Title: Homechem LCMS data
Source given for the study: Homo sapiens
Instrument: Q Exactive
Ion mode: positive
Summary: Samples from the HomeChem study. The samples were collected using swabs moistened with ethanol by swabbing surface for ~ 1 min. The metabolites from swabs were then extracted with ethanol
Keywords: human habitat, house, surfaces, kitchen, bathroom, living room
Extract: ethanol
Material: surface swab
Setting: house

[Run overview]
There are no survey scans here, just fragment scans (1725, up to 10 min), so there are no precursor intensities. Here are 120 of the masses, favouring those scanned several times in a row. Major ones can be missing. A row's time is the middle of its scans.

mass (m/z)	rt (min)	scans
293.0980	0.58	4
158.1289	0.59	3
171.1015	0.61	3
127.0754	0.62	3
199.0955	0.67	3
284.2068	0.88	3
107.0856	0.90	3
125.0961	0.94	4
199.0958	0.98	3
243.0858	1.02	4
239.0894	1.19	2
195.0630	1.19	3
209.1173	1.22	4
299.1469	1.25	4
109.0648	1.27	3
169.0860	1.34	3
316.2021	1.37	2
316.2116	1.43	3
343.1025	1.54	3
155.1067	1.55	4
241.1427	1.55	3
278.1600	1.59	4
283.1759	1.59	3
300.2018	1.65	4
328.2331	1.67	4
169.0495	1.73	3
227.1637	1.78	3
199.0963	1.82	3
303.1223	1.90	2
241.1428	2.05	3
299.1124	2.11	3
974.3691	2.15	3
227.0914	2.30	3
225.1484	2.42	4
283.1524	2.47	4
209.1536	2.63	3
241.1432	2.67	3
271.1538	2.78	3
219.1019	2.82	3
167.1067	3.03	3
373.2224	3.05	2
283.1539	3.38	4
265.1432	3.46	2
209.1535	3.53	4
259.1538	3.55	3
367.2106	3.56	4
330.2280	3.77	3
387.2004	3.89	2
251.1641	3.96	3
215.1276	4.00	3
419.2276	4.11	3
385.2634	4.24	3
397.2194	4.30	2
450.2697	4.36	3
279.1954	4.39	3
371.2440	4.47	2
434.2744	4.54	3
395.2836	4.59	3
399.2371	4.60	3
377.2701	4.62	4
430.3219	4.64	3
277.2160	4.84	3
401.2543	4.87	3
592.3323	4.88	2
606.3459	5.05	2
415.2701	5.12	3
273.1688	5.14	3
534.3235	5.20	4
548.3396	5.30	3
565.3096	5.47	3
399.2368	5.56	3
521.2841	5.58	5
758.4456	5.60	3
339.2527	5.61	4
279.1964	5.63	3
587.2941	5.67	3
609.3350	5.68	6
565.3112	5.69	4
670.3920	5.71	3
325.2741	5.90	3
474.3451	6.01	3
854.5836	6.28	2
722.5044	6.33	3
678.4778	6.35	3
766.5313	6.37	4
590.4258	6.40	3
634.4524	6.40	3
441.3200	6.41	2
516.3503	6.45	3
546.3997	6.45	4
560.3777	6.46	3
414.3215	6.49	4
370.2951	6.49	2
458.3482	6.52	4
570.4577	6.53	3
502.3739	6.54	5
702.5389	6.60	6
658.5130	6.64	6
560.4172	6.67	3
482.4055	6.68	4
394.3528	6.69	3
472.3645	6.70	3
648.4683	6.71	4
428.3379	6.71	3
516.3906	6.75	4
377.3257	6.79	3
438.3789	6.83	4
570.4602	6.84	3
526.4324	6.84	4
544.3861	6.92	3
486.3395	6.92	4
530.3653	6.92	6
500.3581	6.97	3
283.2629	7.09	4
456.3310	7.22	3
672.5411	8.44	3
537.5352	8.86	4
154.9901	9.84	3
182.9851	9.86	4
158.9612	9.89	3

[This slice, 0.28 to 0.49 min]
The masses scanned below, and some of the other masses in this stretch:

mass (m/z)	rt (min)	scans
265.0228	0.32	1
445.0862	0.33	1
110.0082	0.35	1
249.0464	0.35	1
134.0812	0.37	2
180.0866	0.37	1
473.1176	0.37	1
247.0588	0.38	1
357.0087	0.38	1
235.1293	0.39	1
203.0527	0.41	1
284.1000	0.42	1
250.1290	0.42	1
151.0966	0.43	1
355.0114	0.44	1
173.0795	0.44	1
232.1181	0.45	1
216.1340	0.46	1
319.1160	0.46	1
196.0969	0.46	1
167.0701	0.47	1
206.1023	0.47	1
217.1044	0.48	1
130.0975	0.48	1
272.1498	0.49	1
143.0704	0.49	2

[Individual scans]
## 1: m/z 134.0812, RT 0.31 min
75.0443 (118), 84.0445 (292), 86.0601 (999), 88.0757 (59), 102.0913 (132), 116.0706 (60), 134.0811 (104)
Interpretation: Composition C5H12NO3+; not identified further.
Peak formulas, by exact mass: 75.0443: C3H7O2+ (C2H5NO lost) | 84.0445: C4H6NO+ | 86.0601: C4H8NO+ (CH4O2 lost) | 88.0757: C4H10NO+ (CH2O2 lost) | 116.0706: C5H10NO2+ (H2O lost) | 134.0811: C5H12NO3+ precursor

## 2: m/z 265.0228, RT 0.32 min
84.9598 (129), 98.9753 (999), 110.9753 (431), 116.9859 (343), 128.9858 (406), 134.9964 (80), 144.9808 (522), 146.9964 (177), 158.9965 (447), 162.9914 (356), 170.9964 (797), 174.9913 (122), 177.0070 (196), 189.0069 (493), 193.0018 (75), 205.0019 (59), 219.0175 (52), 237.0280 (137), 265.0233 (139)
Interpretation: Likely calcium adduct ion: CaC7H13O8+.

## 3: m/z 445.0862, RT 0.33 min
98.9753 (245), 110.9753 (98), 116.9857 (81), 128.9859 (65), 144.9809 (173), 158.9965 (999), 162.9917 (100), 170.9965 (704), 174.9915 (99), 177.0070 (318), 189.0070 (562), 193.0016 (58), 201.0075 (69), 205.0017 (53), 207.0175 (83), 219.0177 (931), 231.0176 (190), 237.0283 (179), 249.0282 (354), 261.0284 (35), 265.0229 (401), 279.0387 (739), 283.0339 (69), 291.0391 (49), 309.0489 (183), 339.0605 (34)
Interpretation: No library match. Formula candidates: C11H27O14P2+ 0.13. Mass differences fit C6H12O6 to 265.0229.

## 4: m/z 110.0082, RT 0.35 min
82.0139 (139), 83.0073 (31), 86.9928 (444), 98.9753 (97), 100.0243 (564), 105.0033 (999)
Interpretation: Likely magnesium adduct ion: MgC3H4NO2+.

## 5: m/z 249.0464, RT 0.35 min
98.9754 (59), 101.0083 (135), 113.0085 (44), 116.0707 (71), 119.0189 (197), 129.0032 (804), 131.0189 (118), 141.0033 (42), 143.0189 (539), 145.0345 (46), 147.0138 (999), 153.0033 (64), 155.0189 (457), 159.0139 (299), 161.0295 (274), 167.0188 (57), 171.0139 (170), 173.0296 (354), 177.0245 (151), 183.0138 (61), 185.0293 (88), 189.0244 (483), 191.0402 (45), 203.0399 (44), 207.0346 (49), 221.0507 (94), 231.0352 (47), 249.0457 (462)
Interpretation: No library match. No confident formula. Mass differences fit C2H4O2 to 189.0244.

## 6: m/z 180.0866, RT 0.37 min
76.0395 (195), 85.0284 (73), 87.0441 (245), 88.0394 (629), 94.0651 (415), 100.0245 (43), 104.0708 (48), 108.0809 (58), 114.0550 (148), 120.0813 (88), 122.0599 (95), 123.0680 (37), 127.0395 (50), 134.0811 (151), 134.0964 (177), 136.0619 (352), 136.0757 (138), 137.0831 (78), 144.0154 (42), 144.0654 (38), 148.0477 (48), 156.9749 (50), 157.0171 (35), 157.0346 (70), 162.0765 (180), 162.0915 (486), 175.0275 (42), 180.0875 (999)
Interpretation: Ion C6H14NO5+, likely [M+H]+ of C6H13NO5; structure open.

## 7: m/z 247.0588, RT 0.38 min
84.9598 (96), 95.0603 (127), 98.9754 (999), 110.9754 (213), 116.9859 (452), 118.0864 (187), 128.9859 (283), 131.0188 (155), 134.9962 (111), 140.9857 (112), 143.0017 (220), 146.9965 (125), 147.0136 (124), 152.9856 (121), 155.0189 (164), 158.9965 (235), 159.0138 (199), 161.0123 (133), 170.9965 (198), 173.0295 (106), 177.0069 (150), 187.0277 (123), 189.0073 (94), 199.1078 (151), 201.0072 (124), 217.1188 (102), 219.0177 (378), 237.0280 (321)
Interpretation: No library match. No confident formula. By mass alone: 118.0864 C5H12NO2+, 95.0603 C5H7N2+.

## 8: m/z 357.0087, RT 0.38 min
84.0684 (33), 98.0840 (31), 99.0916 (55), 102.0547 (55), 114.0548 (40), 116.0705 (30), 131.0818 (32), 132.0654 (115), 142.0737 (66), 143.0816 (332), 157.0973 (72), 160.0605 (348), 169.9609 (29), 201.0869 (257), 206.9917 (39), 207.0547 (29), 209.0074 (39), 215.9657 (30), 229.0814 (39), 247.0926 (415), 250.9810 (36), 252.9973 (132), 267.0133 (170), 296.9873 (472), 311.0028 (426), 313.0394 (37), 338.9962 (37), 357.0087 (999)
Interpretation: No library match. No confident formula. Mass differences fit CH2O2 to 311.0028, C2H4O2 to 296.9873. By mass alone: 143.0816 C6H11N2O2+, 132.0654 C5H10NO3+, 131.0818 C5H11N2O2+, 116.0705 C5H10NO2+, 114.0548 C5H8NO2+, 102.0547 C4H8NO2+, 99.0916 C5H11N2+.

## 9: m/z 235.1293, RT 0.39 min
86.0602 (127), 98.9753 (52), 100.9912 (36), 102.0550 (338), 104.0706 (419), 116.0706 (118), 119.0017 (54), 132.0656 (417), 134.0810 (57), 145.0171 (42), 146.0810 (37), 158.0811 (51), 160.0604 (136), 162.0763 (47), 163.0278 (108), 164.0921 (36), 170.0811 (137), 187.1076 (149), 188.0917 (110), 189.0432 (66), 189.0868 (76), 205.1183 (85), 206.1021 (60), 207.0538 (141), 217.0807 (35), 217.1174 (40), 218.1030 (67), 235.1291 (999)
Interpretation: Composition C9H19N2O5+; not identified further.
Peak formulas, by exact mass: 86.0602: C4H8NO+ | 102.0550: C4H8NO2+ | 104.0706: C4H10NO2+ | 116.0706: C5H10NO2+ | 132.0656: C5H10NO3+ | 134.0810: C5H12NO3+ | 146.0810: C6H12NO3+ (C3H7NO2 lost) | 158.0811: C7H12NO3+ (C2H7NO2 lost) | 160.0604: C6H10NO4+ (C3H9NO lost) | 162.0763: C6H12NO4+ (C3H7NO lost) | 164.0921: C6H14NO4+ (C3H5NO lost) | 170.0811: C8H12NO3+ | 187.1076: C8H15N2O3+ (CH4O2 lost) | 188.0917: C8H14NO4+ (CH5NO lost) | 189.0868: C7H13N2O4+ (C2H6O lost) | 205.1183: C8H17N2O4+ (CH2O lost) | 206.1021: C8H16NO5+ (CH3N lost) | 217.1174: C9H17N2O4+ (H2O lost) | 218.1030: C9H16NO5+ (NH3 lost) | 235.1291: C9H19N2O5+ precursor

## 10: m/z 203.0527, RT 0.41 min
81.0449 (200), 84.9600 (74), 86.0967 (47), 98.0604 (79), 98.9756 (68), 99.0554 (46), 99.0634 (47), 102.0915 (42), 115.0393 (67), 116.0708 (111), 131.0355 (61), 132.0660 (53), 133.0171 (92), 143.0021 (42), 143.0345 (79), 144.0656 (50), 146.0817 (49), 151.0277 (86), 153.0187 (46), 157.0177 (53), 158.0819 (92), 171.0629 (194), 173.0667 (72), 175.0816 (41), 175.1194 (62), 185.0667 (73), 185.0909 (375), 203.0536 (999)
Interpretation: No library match. No confident formula. By mass alone: 99.0554 C4H7N2O+, 98.0604 C5H8NO+, 81.0449 C4H5N2+.

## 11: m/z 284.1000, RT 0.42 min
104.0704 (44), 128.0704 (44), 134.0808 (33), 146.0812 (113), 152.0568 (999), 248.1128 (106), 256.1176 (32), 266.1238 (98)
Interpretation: Tentatively Guanosine, Nc1nc2c(ncn2C2OC(CO)C(O)C2O)c(=O)[nH]1 or a related isomer (C10H13N5O5, [M+H]+).
Ranked candidates for C10H13N5O5 [M+H]+: Guanosine, Nc1nc2c(ncn2C2OC(CO)C(O)C2O)c(=O)[nH]1 0.36 | something else 0.64
Peak formulas, by exact mass: 104.0704: C4H10NO2+ | 128.0704: C6H10NO2+ | 146.0812: C6H12NO3+ | 152.0568: C5H6N5O+

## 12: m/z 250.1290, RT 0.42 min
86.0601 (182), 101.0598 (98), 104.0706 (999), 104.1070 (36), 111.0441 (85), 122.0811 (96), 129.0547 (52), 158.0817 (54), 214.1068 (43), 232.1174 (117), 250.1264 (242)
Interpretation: Ion C10H20NO6+, likely [M+H]+ of C10H19NO6; structure open.
Peak formulas, by exact mass: 86.0601: C4H8NO+ | 101.0598: C5H9O2+ | 104.0706: C4H10NO2+ | 111.0441: C6H7O2+ | 122.0811: C4H12NO3+ | 129.0547: C6H9O3+ | 158.0817: C7H12NO3+ (C3H8O3 lost) | 214.1068: C10H16NO4+ (2 H2O lost) | 232.1174: C10H18NO5+ (H2O lost) | 250.1264: C10H20NO6+ precursor

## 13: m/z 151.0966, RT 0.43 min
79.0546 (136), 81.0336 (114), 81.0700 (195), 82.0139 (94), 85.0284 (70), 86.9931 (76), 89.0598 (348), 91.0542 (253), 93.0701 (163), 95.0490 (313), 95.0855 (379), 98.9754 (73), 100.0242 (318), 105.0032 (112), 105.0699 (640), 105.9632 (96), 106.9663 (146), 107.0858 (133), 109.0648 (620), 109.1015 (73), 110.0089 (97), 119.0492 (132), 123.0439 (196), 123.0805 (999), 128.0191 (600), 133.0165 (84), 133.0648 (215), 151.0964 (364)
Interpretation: Best ion formula, uncertain: C6H15O4+. Some main peaks are unassigned, so the spectrum may be mixed.

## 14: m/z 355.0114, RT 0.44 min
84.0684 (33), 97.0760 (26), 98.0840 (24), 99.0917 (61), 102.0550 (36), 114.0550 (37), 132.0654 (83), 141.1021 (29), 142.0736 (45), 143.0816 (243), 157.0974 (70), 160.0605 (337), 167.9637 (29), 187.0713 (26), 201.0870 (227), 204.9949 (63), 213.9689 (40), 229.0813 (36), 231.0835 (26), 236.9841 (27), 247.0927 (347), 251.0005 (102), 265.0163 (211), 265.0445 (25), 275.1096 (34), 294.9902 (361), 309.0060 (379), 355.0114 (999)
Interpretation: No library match. No confident formula. Mass differences fit CH2O2 to 309.0060, C2H4O2 to 294.9902. By mass alone: 143.0816 C6H11N2O2+, 141.1021 C7H13N2O+, 132.0654 C5H10NO3+, 114.0550 C5H8NO2+, 102.0550 C4H8NO2+, 99.0917 C5H11N2+, 97.0760 C5H9N2+.

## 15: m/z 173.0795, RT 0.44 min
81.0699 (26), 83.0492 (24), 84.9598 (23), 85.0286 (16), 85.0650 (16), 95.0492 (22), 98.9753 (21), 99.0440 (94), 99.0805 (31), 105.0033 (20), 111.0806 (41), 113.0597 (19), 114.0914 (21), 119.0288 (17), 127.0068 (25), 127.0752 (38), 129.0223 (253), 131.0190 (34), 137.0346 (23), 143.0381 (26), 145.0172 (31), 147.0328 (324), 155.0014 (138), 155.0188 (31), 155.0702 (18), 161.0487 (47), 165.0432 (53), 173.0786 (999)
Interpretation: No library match. No confident formula. Mass differences fit CH2O2 to 127.0752. By mass alone: 155.0702 C8H11O3+, 127.0752 C7H11O2+, 113.0597 C6H9O2+, 111.0806 C7H11O+, 99.0805 C6H11O+, 99.0440 C5H7O2+, 95.0492 C6H7O+, 85.0650 C5H9O+, 85.0286 C4H5O2+, 83.0492 C5H7O+, 81.0699 C6H9+.

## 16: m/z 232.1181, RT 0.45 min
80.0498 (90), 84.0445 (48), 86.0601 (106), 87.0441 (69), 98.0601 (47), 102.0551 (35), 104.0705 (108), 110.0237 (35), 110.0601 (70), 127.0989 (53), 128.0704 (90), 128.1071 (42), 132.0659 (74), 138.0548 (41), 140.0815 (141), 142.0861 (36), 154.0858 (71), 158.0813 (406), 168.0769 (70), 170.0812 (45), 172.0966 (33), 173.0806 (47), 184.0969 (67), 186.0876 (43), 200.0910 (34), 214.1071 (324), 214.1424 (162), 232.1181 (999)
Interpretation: Composition C10H18NO5+; not identified further.
Peak formulas, by exact mass: 80.0498: C5H6N+ | 84.0445: C4H6NO+ | 86.0601: C4H8NO+ | 87.0441: C4H7O2+ | 98.0601: C5H8NO+ | 102.0551: C4H8NO2+ | 104.0705: C4H10NO2+ | 110.0237: C5H4NO2+ | 110.0601: C6H8NO+ | 128.0704: C6H10NO2+ | 128.1071: C7H14NO+ | 132.0659: C5H10NO3+ | 138.0548: C7H8NO2+ | 154.0858: C8H12NO2+ (C2H6O3 lost) | 158.0813: C7H12NO3+ (C3H6O2 lost) | 170.0812: C8H12NO3+ (C2H6O2 lost) | 172.0966: C8H14NO3+ (C2H4O2 lost) | 173.0806: C8H13O4+ (C2H5NO lost) | 184.0969: C9H14NO3+ (CH4O2 lost) | 200.0910: C9H14NO4+ (CH4O lost) | 214.1071: C10H16NO4+ (H2O lost) | 232.1181: C10H18NO5+ precursor

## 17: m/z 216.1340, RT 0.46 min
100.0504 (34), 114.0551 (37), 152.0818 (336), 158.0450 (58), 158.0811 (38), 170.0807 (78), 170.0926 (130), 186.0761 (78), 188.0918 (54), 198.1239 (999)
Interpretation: Ion C9H18N3O3+, likely [M+H]+ of C9H17N3O3; structure open.
Peak formulas, by exact mass: 152.0818: C7H10N3O+ | 170.0807: C8H12NO3+ (CH6N2 lost) | 170.0926: C7H12N3O2+ (C2H6O lost) | 198.1239: C9H16N3O2+ (H2O lost)

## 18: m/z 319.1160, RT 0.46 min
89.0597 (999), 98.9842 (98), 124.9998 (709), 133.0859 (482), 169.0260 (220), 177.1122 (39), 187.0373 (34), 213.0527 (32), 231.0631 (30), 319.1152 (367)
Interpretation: Ion C10H24O9P+, likely [M+H]+ of C10H23O9P; structure open. Class: Organic phosphoric acids and derivatives.
Ranked candidates for C10H23O9P [M+H]+: O=P(O)(O)OCCOCCOCCOCCOCCO (in silico) 0.22 | something else 0.78
Peak formulas, by exact mass: 89.0597: C4H9O2+ | 98.9842: H4O4P+ | 124.9998: C2H6O4P+ | 133.0859: C6H13O3+ | 169.0260: C4H10O5P+ | 319.1152: C10H24O9P+ precursor

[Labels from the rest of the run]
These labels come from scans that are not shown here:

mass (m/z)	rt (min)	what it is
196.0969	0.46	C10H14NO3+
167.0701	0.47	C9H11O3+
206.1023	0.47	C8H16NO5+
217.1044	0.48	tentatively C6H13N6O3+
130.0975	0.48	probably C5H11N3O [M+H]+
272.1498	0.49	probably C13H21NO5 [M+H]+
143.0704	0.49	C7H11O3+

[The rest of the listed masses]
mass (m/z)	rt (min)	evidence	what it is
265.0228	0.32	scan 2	probably a calcium adduct ion
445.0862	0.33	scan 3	unknown
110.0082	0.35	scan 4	probably a magnesium adduct ion
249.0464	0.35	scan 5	unknown
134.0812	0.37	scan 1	C5H12NO3+
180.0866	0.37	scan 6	probably C6H13NO5 [M+H]+
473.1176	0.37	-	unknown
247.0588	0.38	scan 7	unknown
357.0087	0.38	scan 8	unknown
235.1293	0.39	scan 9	C9H19N2O5+
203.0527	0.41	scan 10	unknown
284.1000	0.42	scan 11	tentatively Guanosine or an isomer, C10H13N5O5 [M+H]+
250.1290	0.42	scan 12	probably C10H19NO6 [M+H]+
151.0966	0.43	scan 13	tentatively C6H15O4+ (the spectrum may be mixed)
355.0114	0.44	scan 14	unknown
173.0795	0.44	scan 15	unknown
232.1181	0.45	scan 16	C10H18NO5+
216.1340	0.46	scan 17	probably C9H17N3O3 [M+H]+
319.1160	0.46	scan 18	probably C10H23O9P [M+H]+